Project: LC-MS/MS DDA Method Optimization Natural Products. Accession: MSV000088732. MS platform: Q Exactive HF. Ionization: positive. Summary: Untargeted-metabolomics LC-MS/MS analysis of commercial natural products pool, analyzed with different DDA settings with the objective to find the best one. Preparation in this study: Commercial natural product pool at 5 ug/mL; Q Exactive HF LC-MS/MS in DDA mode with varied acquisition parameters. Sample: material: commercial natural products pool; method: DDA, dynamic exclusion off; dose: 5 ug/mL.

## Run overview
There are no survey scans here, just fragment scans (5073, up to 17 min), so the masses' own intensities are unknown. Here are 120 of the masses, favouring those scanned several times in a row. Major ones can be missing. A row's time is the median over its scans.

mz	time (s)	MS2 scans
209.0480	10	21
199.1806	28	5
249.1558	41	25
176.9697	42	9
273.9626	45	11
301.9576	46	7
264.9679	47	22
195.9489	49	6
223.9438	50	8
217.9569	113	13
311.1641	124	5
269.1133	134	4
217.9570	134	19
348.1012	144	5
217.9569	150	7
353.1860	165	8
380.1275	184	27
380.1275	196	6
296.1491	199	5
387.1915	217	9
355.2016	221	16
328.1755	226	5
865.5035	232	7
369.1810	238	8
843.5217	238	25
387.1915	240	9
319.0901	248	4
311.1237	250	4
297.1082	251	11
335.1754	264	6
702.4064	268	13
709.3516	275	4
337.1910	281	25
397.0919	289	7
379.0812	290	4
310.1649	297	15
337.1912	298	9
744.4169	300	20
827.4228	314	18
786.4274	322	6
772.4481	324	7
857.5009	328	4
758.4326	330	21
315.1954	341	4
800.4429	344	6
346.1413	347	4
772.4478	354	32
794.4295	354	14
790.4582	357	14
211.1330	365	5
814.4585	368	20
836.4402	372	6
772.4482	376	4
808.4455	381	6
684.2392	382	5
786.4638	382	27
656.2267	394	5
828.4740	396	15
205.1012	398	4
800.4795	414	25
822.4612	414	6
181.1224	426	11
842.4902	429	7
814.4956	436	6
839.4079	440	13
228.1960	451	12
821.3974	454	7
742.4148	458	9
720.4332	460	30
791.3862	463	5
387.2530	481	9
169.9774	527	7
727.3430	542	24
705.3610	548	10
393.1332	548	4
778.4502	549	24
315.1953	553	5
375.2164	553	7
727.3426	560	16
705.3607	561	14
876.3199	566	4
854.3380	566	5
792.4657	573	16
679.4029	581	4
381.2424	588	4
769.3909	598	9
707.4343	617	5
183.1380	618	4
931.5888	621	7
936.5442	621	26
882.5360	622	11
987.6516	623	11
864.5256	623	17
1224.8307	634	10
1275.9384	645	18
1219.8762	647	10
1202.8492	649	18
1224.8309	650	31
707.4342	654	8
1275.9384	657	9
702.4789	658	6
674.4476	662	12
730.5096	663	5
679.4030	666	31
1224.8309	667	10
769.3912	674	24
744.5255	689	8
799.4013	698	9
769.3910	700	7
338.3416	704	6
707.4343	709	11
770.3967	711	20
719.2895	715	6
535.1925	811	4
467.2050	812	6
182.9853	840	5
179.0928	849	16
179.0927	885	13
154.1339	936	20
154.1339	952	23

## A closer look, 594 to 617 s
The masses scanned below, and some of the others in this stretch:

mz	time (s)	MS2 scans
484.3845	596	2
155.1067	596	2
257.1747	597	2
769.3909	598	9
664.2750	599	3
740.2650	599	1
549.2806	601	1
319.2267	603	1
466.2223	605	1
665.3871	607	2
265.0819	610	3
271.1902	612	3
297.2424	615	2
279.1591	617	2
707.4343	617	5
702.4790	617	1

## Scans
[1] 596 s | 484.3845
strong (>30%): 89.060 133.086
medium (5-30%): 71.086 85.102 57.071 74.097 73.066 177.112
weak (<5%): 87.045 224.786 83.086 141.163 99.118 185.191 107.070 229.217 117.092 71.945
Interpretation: Tentatively CCCCCCCCCCOCCOCCOCCOCCOCCOCCOCCO or a related isomer (C24H50O8, [M+NH4]+). (p = 0.66) Likely class: Organooxygen compounds.

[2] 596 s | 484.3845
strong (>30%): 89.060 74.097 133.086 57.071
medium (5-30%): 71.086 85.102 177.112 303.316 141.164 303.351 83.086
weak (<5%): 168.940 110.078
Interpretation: Fragment formulas: 133.086 C6H13O3+, 89.060 C4H9O2+, 57.071 C4H9+. Composition C24H54NO8+; not identified further. (p = 0.92) Likely class: Organooxygen compounds.

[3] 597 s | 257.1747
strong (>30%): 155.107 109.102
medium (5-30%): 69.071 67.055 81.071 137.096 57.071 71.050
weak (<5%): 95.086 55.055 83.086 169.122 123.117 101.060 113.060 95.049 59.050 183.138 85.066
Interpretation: Fragments: 155.107 C9H15O2+, 137.096 C9H13O+, 109.102 C8H13+, 81.071 C6H9+, 69.071 C5H9+, 67.055 C5H7+. Ion C14H25O4+, likely [M+H]+ of C14H24O4; structure open. (p = 0.98)

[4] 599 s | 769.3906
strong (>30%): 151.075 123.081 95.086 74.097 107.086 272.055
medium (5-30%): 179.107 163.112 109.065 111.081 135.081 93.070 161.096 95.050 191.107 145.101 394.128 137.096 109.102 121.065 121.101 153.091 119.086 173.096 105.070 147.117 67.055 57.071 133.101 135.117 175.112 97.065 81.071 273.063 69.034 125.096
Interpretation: Fragment formulas: 272.055 C14H10NO5+, 151.075 C9H11O2+, 123.081 C8H11O+, 107.086 C8H11+, 95.086 C7H11+, 74.097 C4H12N+. Ion C41H57N2O12+, likely [M+H]+ of C41H56N2O12; structure open. (p = 0.86).
Chance of each structure for C41H56N2O12 [M+H]+: 0.29 CCN(CC)C(=O)COc1cc2c(O)c3c(O)c(C)c4c(c13)C(=O)C(C)(OC=CC(OC)C(C)C(O)C(C)C(O)C(C)C(O)C(C)C=CC=C(C)C(=O)N2)O4 | 0.07 CCCNCc1c2c(O)c3c(O)c(C)c4c(c3c1O)C(=O)C(C)(OC=CC(OC)C(C)C(OC(C)=O)C(C)C(O)C(C)C(O)C(C)C=CC=C(C)C(=O)N2)O4 | 0.64 other

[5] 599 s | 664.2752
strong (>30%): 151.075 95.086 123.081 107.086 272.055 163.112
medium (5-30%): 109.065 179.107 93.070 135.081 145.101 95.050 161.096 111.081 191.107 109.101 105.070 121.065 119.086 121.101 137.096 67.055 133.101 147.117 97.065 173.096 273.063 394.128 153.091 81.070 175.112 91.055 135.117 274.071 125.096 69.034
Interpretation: Fragments: 151.075 C9H11O2+, 123.081 C8H11O+, 95.086 C7H11+. Composition C36H42NO11+; not identified further. (p = 0.93)

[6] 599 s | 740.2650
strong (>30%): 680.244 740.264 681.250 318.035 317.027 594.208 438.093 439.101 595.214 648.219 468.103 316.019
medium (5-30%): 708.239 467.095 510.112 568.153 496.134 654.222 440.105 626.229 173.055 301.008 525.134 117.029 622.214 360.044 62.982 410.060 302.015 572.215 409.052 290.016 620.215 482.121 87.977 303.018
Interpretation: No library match. No confident formula. Losses from the precursor: CH4O to 708.239, C2H4O2 to 680.244, C6H10O4 to 594.208.

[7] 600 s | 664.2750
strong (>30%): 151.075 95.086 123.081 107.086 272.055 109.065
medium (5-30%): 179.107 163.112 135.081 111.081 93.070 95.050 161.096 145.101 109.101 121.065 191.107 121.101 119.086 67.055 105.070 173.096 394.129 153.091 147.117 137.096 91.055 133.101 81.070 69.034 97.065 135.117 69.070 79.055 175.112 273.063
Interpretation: Assigned ions: 151.075 C9H11O2+, 123.081 C8H11O+, 107.086 C8H11+, 95.086 C7H11+. Composition C36H42NO11+; not identified further. (p = 0.93)

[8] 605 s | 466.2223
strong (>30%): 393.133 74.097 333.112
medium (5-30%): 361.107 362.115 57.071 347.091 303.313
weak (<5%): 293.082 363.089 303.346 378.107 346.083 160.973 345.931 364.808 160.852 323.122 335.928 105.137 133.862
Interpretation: Peaks explained: 393.133 C23H21O6+, 74.097 C4H12N+, 57.071 C4H9+. Ion C27H32NO6+, likely [M+H]+ of C27H31NO6; structure open. (p = 0.89)

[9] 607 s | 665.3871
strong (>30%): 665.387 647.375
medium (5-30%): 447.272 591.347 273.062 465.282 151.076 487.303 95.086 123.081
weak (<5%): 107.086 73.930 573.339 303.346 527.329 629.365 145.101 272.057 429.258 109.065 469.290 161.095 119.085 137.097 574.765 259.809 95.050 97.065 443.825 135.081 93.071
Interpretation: Fragment formulas: 647.375 C34H56NaO10+, 487.303 C27H44NaO6+, 465.282 C24H42NaO7+, 447.272 C24H40NaO6+, 151.076 C9H11O2+, 95.086 C7H11+. Tentatively 3-O-Demethylmonensin B, CC1CC(C)C(O)(CO)OC1C1CC(C)C(C2(C)CCC(C3(C)CCC4(CC(O)C(C)C(C(C)C(O)C(C)C(=O)O)O4)O3)O2)O1 or a related isomer (C34H58O11, [M+Na]+). (p = 0.51). Likely class: Fatty Acyls.
Chance of each structure for C34H58O11 [M+Na]+: 0.27 3-O-Demethylmonensin B, CC1CC(C)C(O)(CO)OC1C1CC(C)C(C2(C)CCC(C3(C)CCC4(CC(O)C(C)C(C(C)C(O)C(C)C(=O)O)O4)O3)O2)O1 | 0.73 other

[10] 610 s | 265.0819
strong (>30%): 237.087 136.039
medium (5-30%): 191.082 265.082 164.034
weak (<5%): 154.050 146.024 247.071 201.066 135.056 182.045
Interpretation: Assigned ions: 237.087 C11H13N2O4+, 136.039 C7H6NO2+. Composition C12H13N2O5+; not identified further. (p = 0.99)

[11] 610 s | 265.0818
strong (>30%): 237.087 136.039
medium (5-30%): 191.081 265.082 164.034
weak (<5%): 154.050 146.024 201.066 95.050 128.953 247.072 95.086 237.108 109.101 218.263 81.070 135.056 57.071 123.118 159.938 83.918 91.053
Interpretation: Assigned ions: 237.087 C11H13N2O4+, 191.081 C10H11N2O2+, 136.039 C7H6NO2+. Composition C12H13N2O5+; not identified further. (p = 0.99)

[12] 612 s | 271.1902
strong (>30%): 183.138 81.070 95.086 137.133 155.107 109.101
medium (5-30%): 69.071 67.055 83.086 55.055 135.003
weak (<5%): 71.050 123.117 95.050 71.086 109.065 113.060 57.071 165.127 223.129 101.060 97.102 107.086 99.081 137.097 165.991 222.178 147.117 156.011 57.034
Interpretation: Peaks explained: 183.138 C11H19O2+, 137.133 C10H17+, 95.086 C7H11+, 81.070 C6H9+. Ion C15H27O4+, likely [M+H]+ of C15H26O4; structure open. (p = 0.93)

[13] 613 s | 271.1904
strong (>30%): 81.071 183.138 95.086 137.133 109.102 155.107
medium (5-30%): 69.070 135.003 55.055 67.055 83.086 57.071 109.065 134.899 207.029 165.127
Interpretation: Assigned ions: 183.138 C11H19O2+, 95.086 C7H11+, 81.071 C6H9+. Ion C15H27O4+, likely [M+H]+ of C15H26O4; structure open. (p = 0.93)

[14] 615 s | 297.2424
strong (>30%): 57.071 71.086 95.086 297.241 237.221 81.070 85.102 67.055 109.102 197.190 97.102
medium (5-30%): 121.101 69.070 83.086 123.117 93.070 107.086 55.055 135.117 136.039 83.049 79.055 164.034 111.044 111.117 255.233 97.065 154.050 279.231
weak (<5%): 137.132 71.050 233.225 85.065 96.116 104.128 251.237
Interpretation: Fragment formulas: 71.086 C5H11+, 57.071 C4H9+. Composition C18H33O3+; not identified further. (p = 1.00)

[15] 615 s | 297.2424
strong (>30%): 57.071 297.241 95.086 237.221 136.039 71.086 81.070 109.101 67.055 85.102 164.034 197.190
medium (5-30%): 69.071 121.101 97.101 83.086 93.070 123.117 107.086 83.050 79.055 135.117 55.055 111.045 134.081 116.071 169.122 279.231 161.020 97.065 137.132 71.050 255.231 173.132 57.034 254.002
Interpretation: Assigned ions: 237.221 C16H29O+, 95.086 C7H11+, 71.086 C5H11+, 57.071 C4H9+. Composition C18H33O3+; not identified further. (p = 1.00)

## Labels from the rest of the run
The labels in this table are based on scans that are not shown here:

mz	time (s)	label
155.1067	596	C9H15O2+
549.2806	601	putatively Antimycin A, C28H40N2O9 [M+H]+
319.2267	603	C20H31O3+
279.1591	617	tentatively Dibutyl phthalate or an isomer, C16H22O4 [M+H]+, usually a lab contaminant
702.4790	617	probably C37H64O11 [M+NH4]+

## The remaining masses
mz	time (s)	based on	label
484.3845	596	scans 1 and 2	tentatively CCCCCCCCCCOCCOCCOCCOCCOCCOCCOCCO or an isomer, C24H50O8 [M+NH4]+, usually a lab contaminant
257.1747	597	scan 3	probably C14H24O4 [M+H]+
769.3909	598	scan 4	probably C41H56N2O12 [M+H]+
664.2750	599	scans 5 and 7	C36H42NO11+
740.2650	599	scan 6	no label
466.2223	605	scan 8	probably C27H31NO6 [M+H]+
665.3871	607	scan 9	tentatively 3-O-Demethylmonensin B or an isomer, C34H58O11 [M+Na]+
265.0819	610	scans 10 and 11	C12H13N2O5+
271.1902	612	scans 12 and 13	probably C15H26O4 [M+H]+
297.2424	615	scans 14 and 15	C18H33O3+
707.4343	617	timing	probably [M+Na]+ of the molecule that gives 702.4790 (C37H64O11)

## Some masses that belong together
- At 617 s, 2 masses probably come from one molecule, C37H64O11: 702.4790 [M+NH4]+ and 707.4343 [M+Na]+.